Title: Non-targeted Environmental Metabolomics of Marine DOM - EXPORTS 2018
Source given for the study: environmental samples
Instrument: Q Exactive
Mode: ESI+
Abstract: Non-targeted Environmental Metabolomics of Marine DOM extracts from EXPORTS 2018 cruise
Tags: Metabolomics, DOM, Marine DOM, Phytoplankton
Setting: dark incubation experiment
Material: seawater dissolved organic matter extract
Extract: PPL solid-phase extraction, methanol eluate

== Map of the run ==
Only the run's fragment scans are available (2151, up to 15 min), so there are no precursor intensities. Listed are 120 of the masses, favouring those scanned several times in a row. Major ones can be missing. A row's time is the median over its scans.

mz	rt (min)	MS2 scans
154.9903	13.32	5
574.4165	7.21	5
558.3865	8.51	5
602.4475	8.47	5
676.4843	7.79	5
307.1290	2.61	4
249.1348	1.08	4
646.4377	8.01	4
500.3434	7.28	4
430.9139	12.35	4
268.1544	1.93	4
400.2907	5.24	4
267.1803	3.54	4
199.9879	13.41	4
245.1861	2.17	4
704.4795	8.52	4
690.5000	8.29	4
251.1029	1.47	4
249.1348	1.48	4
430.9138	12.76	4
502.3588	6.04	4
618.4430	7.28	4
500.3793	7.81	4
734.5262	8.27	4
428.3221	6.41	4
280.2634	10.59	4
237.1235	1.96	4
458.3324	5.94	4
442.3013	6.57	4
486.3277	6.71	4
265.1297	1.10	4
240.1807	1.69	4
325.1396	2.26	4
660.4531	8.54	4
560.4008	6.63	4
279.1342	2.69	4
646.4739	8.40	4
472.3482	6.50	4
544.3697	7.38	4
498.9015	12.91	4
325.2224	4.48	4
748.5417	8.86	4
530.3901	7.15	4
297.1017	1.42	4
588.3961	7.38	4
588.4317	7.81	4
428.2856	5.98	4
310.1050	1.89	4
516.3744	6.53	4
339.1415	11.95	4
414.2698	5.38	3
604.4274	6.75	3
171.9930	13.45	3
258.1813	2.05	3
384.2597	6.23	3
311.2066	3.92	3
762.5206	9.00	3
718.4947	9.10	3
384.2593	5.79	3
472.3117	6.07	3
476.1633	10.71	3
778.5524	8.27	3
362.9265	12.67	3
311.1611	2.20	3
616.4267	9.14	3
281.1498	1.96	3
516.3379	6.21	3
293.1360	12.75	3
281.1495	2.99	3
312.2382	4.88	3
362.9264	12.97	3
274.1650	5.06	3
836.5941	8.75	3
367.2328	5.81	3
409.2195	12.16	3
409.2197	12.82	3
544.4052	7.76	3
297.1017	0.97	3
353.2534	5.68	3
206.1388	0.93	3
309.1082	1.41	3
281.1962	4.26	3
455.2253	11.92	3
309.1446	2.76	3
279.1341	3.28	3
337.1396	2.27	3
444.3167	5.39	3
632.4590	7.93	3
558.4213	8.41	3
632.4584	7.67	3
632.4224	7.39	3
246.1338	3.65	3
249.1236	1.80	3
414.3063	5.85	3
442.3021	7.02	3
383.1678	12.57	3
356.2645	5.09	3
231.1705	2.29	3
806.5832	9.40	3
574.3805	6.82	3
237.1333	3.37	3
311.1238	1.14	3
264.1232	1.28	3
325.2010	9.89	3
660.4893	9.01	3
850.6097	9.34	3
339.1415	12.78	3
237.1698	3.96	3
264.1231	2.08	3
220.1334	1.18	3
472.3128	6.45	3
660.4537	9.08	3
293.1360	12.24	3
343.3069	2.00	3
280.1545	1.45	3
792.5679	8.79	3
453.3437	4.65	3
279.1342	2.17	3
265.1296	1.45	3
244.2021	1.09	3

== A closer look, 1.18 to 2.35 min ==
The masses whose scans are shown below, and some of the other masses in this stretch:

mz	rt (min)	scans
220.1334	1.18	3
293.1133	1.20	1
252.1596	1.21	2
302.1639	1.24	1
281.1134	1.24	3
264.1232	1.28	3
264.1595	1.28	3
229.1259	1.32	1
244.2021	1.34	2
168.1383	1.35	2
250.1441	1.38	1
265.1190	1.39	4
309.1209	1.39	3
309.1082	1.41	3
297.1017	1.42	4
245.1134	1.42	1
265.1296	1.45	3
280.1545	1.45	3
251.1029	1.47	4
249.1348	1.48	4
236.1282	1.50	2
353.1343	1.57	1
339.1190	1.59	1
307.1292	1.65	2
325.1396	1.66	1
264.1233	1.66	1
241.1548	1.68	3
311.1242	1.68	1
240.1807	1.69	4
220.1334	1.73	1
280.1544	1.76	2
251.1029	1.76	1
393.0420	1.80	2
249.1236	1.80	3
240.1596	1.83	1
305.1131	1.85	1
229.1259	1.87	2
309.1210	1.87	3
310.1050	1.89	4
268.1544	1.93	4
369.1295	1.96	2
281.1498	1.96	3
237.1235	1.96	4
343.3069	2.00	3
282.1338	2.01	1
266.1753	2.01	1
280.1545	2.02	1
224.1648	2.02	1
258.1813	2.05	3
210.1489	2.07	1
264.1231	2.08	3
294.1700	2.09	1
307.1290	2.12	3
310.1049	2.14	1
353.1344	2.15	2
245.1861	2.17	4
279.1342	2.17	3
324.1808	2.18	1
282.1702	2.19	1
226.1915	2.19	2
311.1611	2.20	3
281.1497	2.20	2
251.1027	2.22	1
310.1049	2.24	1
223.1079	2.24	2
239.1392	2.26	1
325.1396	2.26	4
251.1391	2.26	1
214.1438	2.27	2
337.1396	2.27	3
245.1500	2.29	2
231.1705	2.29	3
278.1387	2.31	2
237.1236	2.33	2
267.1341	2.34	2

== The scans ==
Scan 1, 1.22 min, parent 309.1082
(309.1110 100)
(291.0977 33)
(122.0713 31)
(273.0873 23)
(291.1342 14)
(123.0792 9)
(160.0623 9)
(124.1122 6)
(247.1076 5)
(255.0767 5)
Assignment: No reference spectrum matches. No formula scored well. Precursor loses H2O to 291.0977, 2 H2O to 273.0873, 3 H2O to 255.0767. Low-mass fragments fit 160.0623 C7H6N5+, 124.1122 C8H14N+, 122.0713 C6H8N3+.

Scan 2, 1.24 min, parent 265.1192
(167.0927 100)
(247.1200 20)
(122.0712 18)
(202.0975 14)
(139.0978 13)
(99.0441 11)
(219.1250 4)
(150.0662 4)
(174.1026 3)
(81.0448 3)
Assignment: Tentative composition C13H17N2O4+. This scan alone may not settle the call.

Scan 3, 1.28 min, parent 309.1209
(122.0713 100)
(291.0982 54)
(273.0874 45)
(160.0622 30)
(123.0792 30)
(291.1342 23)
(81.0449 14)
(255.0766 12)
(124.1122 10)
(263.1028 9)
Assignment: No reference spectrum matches. No formula scored well. Low-mass fragments fit 160.0622 C7H6N5+, 124.1122 C8H14N+, 122.0713 C6H8N3+, 81.0449 C4H5N2+.

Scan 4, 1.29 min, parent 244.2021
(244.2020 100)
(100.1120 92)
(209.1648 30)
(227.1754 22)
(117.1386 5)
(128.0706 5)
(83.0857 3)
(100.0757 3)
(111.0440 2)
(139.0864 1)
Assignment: [M+H]+ of C12H25N3O2; best candidate, uncertain: N'-(6-aminohexyl)hexanediamide, NCCCCCCNC(=O)CCCCC(N)=O. Confidence 0.52.
Candidates for C12H25N3O2 [M+H]+, with the chance of each:
52% N'-(6-aminohexyl)hexanediamide, NCCCCCCNC(=O)CCCCC(N)=O
48% something else
Peak assignments:
244.2020 = C12H26N3O2+ (precursor)
227.1754 = C12H23N2O2+ (loss of NH3)
209.1648 = C12H21N2O+ (loss of H2O + NH3)
128.0706 = C6H10NO2+ (loss of C6H16N2)
117.1386 = C6H17N2+ (loss of C6H9NO2)
100.1120 = C6H14N+ (loss of C6H12N2O2)

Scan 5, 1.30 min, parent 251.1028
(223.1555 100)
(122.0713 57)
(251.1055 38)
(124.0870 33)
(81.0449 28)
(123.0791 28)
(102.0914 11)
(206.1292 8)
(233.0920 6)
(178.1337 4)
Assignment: Composition C12H15N2O4+; not identified further. This scan alone may not settle the call.

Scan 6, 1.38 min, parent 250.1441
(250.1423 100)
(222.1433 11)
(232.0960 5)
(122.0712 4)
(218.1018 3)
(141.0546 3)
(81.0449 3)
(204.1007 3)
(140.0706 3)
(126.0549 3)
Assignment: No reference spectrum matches. No formula scored well. Low-mass fragments fit 141.0546 C7H9O3+, 140.0706 C7H10NO2+, 126.0549 C6H8NO2+.

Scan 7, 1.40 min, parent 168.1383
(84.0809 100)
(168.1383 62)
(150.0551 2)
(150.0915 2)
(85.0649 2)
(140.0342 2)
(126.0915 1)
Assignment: C10H18NO+; most likely C10H17NO as [M+H]+. No structure assigned. Confidence 0.73.
Candidates for C10H17NO [M+H]+, with the chance of each:
5% 3-methyl-N-pent-4-ynylbutanamide, C#CCCCNC(=O)CC(C)C
5% N-pent-4-ynylpentanamide, C#CCCCNC(=O)CCCC
90% something else
Peak assignments:
168.1383 = C10H18NO+ (precursor)
84.0809 = C5H10N+ (loss of C5H8O)

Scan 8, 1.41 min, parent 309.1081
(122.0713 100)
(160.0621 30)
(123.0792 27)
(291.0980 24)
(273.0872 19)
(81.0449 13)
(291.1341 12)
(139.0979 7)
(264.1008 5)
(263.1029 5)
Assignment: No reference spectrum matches. No formula scored well. Precursor loses H2O to 291.0980, 2 H2O to 273.0872. Low-mass fragments fit 160.0621 C7H6N5+, 139.0979 C6H11N4+, 122.0713 C6H8N3+, 81.0449 C4H5N2+.

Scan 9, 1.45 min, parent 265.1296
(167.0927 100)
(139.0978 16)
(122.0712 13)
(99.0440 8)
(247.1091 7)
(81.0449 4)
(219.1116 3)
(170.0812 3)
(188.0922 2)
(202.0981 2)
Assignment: Composition C12H17N4O3+; not identified further. Confidence 1.00.
Peak assignments:
167.0927 = C7H11N4O+ (loss of C5H6O2)
139.0978 = C6H11N4+ (loss of C6H6O3)
122.0712 = C6H8N3+ (loss of C6H9NO3)
99.0440 = C5H7O2+ (loss of C7H10N4O)

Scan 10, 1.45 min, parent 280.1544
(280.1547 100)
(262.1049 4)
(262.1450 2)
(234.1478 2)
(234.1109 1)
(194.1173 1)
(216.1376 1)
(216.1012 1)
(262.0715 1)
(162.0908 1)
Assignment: Composition C15H22NO4+; not identified further.

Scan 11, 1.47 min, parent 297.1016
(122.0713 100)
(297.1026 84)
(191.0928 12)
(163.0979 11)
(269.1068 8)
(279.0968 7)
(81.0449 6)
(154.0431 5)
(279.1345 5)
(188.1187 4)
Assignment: C12H17N4O3S+; most likely C12H16N4O3S as [M+H]+. No structure assigned. Confidence 0.73.
Peak assignments:
297.1026 = C12H17N4O3S+ (precursor)
269.1068 = C11H17N4O2S+ (loss of CO)
191.0928 = C9H11N4O+ (loss of C3H6O2S)
163.0979 = C8H11N4+ (loss of C4H6O3S)
154.0431 = C6H8N3S+ (loss of C6H9NO3)
122.0713 = C6H8N3+ (loss of C6H9NO3S)
81.0449 = C4H5N2+

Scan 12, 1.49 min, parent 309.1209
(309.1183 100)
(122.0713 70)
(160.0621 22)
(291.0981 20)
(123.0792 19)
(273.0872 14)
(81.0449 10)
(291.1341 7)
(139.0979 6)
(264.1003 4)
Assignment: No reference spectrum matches. No formula scored well. Low-mass fragments fit 160.0621 C7H6N5+, 139.0979 C6H11N4+, 122.0713 C6H8N3+, 81.0449 C4H5N2+.

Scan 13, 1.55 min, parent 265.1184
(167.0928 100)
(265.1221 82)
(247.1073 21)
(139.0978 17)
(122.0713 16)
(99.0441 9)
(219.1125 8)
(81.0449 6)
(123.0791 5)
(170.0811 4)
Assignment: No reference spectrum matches. No formula scored well. Precursor loses H2O to 247.1073. Low-mass fragments fit 139.0978 C6H11N4+, 122.0713 C6H8N3+, 99.0441 C5H7O2+, 81.0449 C4H5N2+.

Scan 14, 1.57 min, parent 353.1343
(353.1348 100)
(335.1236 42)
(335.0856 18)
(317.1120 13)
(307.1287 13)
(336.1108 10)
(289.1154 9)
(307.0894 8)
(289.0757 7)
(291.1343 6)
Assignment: Tentative composition C16H21N2O7+. This scan alone may not settle the call. Confidence 0.83.
Peak assignments:
353.1348 = C16H21N2O7+ (precursor)
335.1236 = C16H19N2O6+ (loss of H2O)
307.1287 = C15H19N2O5+ (loss of CH2O2)
291.1343 = C15H19N2O4+ (loss of CH2O3)
289.1154 = C12H19NO7+•

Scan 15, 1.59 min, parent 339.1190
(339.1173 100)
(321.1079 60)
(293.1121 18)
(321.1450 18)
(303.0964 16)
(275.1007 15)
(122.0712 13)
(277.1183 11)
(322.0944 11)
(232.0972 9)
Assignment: C15H19N2O7+; most likely C15H18N2O7 as [M+H]+. No structure assigned. Confidence 0.86.
Peak assignments:
339.1173 = C15H19N2O7+ (precursor)
321.1079 = C15H17N2O6+ (loss of H2O)
277.1183 = C14H17N2O4+ (loss of CH2O3)
275.1007 = C11H17NO7+•
232.0972 = C13H14NO3+ (loss of C2H5NO4)

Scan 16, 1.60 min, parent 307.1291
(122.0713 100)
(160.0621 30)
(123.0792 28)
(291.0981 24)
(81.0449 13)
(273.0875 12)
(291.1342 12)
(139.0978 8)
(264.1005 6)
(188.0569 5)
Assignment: Composition C15H19N2O5+; not identified further. This scan alone may not settle the call.

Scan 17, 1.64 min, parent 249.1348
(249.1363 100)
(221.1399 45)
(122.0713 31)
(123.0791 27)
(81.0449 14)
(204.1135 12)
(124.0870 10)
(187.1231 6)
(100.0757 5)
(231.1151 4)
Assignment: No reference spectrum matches. Formula candidates: C12H17N4O2+, score 0.84. The first would be C12H16N4O2 as [M+H]+. Assuming C12H17N4O2+: assigned ions: 204.1135 C11H14N3O+, 124.0870 C6H10N3+, 122.0713 C6H8N3+, 100.0757 C5H10NO+, 81.0449 C4H5N2+. Precursor loses CO to 221.1399, CH3NO to 204.1135.

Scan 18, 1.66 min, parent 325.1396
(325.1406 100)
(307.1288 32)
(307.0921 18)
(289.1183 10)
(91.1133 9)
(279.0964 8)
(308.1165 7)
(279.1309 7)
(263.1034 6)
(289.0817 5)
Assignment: C15H21N2O6+; most likely C15H20N2O6 as [M+H]+. No structure assigned. Confidence 0.75.
Peak assignments:
325.1406 = C15H21N2O6+ (precursor)
307.1288 = C15H19N2O5+ (loss of H2O)
289.1183 = C15H17N2O4+ (loss of 2 H2O)
263.1034 = C13H15N2O4+ (loss of C2H6O2)

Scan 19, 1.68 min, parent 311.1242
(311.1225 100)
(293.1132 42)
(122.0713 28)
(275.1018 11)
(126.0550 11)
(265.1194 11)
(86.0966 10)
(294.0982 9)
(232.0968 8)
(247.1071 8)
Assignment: C14H19N2O6+; most likely C14H18N2O6 as [M+H]+. No structure assigned. Confidence 0.73. Likely class: Carboxylic acids and derivatives.
Peak assignments:
311.1225 = C14H19N2O6+ (precursor)
294.0982 = C14H16NO6+ (loss of NH3)
293.1132 = C14H17N2O5+ (loss of H2O)
265.1194 = C13H17N2O4+ (loss of CH2O2)
247.1071 = C13H15N2O3+ (loss of CH2O2 + H2O)
232.0968 = C13H14NO3+ (loss of CH5NO3)
126.0550 = C6H8NO2+ (loss of C8H11NO4)
86.0966 = C5H12N+

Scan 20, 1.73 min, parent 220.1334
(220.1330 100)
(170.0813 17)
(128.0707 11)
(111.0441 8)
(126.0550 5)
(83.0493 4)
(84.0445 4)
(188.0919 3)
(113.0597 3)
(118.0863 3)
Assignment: C13H18NO2+; most likely C13H17NO2 as [M+H]+. No structure assigned. Confidence 0.78.
Peak assignments:
220.1330 = C13H18NO2+ (precursor)
128.0707 = C6H10NO2+ (loss of C7H8)
126.0550 = C6H8NO2+ (loss of C7H10)
118.0863 = C5H12NO2+ (loss of C8H6)
113.0597 = C6H9O2+ (loss of C7H9N)
111.0441 = C6H7O2+ (loss of C7H11N)
84.0445 = C4H6NO+ (loss of C9H12O)
83.0493 = C5H7O+ (loss of C8H11NO)

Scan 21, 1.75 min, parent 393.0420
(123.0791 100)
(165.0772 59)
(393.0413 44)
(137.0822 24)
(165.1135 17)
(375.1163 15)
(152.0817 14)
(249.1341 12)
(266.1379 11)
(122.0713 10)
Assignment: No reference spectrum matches. Formula candidates: C16H14ClN4O4S+, score 0.12. Low-mass fragments fit 165.1135 C8H13N4+, 152.0817 C7H10N3O+, 137.0822 C6H9N4+, 122.0713 C6H8N3+.

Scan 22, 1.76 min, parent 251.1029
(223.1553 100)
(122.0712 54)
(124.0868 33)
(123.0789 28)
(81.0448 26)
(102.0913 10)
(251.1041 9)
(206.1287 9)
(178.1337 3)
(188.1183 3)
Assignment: Composition C12H15N2O4+; not identified further. This scan alone may not settle the call.

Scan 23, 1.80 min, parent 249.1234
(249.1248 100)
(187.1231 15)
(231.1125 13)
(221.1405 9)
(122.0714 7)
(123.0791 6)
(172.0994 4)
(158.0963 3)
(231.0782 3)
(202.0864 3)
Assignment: C13H17N2O3+; most likely C13H16N2O3 as [M+H]+. No structure assigned. Confidence 0.86.
Peak assignments:
249.1248 = C13H17N2O3+ (precursor)
231.1125 = C13H15N2O2+ (loss of H2O)
202.0864 = C12H12NO2+ (loss of CH5NO)
187.1231 = C12H15N2+ (loss of CH2O3)
172.0994 = C11H12N2+•
158.0963 = C11H12N+ (loss of C2H5NO3)

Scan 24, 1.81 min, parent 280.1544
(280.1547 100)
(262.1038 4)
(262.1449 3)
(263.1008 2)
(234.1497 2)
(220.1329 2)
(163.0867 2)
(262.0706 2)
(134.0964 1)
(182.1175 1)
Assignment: Composition C15H22NO4+; not identified further. Confidence 0.95.
Peak assignments:
280.1547 = C15H22NO4+ (precursor)
262.1449 = C15H20NO3+ (loss of H2O)
234.1497 = C14H20NO2+ (loss of CH2O2)
220.1329 = C13H18NO2+ (loss of C2H4O2)
182.1175 = C10H16NO2+ (loss of C5H6O2)
134.0964 = C9H12N+ (loss of C6H10O4)

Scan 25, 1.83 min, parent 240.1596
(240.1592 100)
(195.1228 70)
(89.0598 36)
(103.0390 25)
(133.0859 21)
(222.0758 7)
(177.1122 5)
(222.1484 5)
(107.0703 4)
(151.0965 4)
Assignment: Composition C13H22NO3+; not identified further. This scan alone may not settle the call. Confidence 0.97.
Peak assignments:
240.1592 = C13H22NO3+ (precursor)
222.1484 = C13H20NO2+ (loss of H2O)
107.0703 = C4H11O3+ (loss of C9H11N)
103.0390 = C4H7O3+ (loss of C9H15N)

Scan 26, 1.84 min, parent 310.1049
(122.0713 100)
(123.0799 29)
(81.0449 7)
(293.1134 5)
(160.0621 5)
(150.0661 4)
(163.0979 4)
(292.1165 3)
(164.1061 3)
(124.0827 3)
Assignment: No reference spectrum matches. Formula candidates: C14H12N7O2+, score 0.10. Low-mass fragments fit 122.0713 C6H8N3+, 81.0449 C4H5N2+.

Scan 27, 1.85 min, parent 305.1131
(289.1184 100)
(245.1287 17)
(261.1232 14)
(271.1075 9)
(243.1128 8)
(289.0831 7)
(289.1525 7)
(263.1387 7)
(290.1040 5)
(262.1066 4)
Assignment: Tentative composition C15H17N2O5+.

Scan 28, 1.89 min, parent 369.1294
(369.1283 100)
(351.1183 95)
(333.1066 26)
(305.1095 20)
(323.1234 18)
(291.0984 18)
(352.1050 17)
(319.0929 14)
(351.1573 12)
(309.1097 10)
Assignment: C16H21N2O8+; most likely C16H20N2O8 as [M+H]+. No structure assigned. This scan alone may not settle the call. Confidence 0.79.
Peak assignments:
369.1283 = C16H21N2O8+ (precursor)
351.1183 = C16H19N2O7+ (loss of H2O)
323.1234 = C15H19N2O6+ (loss of CH2O2)
319.0929 = C15H15N2O6+
291.0984 = C14H15N2O5+ (loss of C2H6O3)

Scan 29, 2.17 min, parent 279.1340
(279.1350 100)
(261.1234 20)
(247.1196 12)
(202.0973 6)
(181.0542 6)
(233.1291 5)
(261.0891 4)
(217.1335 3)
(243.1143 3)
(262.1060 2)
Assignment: Composition C14H19N2O4+; not identified further. This scan alone may not settle the call.

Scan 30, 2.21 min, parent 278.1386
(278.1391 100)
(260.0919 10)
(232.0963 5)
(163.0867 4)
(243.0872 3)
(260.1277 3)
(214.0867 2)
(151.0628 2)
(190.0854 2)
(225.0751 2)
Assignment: Tentative composition C15H20NO4+. Confidence 0.86.
Peak assignments:
278.1391 = C15H20NO4+ (precursor)
260.1277 = C15H18NO3+ (loss of H2O)
232.0963 = C13H14NO3+ (loss of C2H6O)
214.0867 = C13H12NO2+
190.0854 = C11H12NO2+ (loss of C4H8O2)
151.0628 = C8H9NO2+•

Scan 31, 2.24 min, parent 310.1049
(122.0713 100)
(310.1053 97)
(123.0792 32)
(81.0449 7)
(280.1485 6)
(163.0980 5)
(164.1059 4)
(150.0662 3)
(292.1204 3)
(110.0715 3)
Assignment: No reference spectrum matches. Formula candidates: C14H12N7O2+, score 0.56. Assuming C14H12N7O2+: assigned ions: 122.0713 C6H8N3+, 81.0449 C4H5N2+.

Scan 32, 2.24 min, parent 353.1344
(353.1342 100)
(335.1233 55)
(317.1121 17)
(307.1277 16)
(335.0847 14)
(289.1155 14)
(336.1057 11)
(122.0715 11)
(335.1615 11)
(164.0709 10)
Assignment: Tentative composition C16H21N2O7+. Confidence 0.75.
Peak assignments:
353.1342 = C16H21N2O7+ (precursor)
335.1233 = C16H19N2O6+ (loss of H2O)
289.1155 = C12H19NO7+•
164.0709 = C9H10NO2+ (loss of C7H11NO5)

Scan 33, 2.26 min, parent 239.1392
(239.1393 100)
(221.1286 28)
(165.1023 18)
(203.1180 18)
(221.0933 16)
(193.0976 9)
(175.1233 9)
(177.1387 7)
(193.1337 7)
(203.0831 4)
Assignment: Composition C12H19N2O3+; not identified further. Confidence 0.99.
Peak assignments:
239.1393 = C12H19N2O3+ (precursor)
221.1286 = C12H17N2O2+ (loss of H2O)
203.1180 = C12H15N2O+ (loss of 2 H2O)
193.1337 = C11H17N2O+ (loss of CH2O2)
193.0976 = C10H13N2O2+ (loss of C2H6O)
177.1387 = C11H17N2+ (loss of CH2O3)
175.1233 = C11H15N2+ (loss of CH2O2 + H2O)
165.1023 = C9H13N2O+ (loss of C3H6O2)

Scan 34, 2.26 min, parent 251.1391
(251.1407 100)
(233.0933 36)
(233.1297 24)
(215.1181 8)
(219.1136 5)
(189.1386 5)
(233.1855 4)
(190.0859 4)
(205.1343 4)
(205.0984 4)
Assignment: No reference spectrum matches. No formula scored well. Precursor loses H2O to 233.1297, CH4O to 219.1136, 2 H2O to 215.1181, CH2O2 to 205.1343.

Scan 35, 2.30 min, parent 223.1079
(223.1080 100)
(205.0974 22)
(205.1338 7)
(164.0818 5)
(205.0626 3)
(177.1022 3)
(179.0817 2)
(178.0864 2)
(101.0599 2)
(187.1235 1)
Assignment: C11H15N2O3+; most likely C11H14N2O3 as [M+H]+. No structure assigned. Confidence 0.75.
Peak assignments:
223.1080 = C11H15N2O3+ (precursor)
205.0974 = C11H13N2O2+ (loss of H2O)
179.0817 = C9H11N2O2+ (loss of C2H4O)
178.0864 = C10H12NO2+ (loss of CH3NO)
177.1022 = C10H13N2O+ (loss of CH2O2)
101.0599 = C5H9O2+ (loss of C6H6N2O)

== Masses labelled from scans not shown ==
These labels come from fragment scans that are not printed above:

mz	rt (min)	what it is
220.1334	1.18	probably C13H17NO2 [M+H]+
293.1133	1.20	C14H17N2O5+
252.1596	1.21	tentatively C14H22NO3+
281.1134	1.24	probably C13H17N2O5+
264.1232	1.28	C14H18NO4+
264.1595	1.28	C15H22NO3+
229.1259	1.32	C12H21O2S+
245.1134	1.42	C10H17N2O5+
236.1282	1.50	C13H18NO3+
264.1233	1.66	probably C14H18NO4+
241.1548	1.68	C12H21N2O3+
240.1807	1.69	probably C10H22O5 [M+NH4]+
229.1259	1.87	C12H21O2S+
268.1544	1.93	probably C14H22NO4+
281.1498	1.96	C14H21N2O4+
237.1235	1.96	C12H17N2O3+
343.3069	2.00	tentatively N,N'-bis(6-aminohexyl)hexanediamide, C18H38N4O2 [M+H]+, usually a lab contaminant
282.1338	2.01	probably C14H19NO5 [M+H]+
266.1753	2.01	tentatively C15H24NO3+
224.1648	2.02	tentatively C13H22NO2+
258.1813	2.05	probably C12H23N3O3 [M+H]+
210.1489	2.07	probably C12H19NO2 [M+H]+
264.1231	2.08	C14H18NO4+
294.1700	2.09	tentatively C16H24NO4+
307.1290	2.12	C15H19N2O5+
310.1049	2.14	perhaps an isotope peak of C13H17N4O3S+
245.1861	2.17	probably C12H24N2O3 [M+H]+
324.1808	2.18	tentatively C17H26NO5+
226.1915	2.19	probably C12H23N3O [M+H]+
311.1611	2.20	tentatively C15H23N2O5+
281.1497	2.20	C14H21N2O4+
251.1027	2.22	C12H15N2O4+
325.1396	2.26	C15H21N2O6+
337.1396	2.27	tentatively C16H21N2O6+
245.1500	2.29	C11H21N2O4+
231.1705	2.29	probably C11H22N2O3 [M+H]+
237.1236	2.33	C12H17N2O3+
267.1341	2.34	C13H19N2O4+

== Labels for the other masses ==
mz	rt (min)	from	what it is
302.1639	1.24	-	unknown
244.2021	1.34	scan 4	tentatively N'-(6-aminohexyl)hexanediamide, C12H25N3O2 [M+H]+, usually a lab contaminant
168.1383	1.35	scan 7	probably C10H17NO [M+H]+
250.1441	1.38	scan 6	unknown
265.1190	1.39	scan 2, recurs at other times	tentatively C13H17N2O4+ (perhaps background, or a peak's tail)
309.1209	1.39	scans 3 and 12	unknown
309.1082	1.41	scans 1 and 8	unknown
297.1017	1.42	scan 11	probably C12H16N4O3S [M+H]+
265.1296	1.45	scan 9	C12H17N4O3+
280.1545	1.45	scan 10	probably C15H22NO4+
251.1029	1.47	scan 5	probably C12H15N2O4+
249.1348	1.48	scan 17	unknown
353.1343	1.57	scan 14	tentatively C16H21N2O7+
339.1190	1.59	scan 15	probably C15H18N2O7 [M+H]+
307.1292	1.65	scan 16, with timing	probably [M+H-H2O]+ of the molecule that gives 325.1396 (C15H20N2O6)
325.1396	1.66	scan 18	probably C15H20N2O6 [M+H]+
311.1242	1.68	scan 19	probably C14H18N2O6 [M+H]+
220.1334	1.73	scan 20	probably C13H17NO2 [M+H]+
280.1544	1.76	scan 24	C15H22NO4+
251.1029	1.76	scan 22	probably C12H15N2O4+
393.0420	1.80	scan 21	unknown
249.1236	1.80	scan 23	probably C13H16N2O3 [M+H]+
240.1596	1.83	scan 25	probably C13H22NO3+
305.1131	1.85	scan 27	tentatively C15H17N2O5+
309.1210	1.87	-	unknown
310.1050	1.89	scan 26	unknown
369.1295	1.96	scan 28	probably C16H20N2O8 [M+H]+
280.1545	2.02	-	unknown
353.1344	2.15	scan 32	tentatively C16H21N2O7+
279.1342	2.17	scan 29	probably C14H19N2O4+
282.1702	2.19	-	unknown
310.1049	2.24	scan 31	unknown
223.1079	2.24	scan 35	probably C11H14N2O3 [M+H]+
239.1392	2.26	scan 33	C12H19N2O3+
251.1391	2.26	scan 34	unknown
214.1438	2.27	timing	probably [M+H-NH3]+ of the molecule that gives 231.1705 (C11H22N2O3)
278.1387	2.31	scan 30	tentatively C15H20NO4+

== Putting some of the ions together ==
- At 1.66 min, 2 masses probably come from one molecule, C15H20N2O6: 325.1396 [M+H]+ and 307.1292 [M+H-H2O]+.
- At 2.29 min, 2 masses probably come from one molecule, C11H22N2O3: 231.1705 [M+H]+ and 214.1438 [M+H-NH3]+.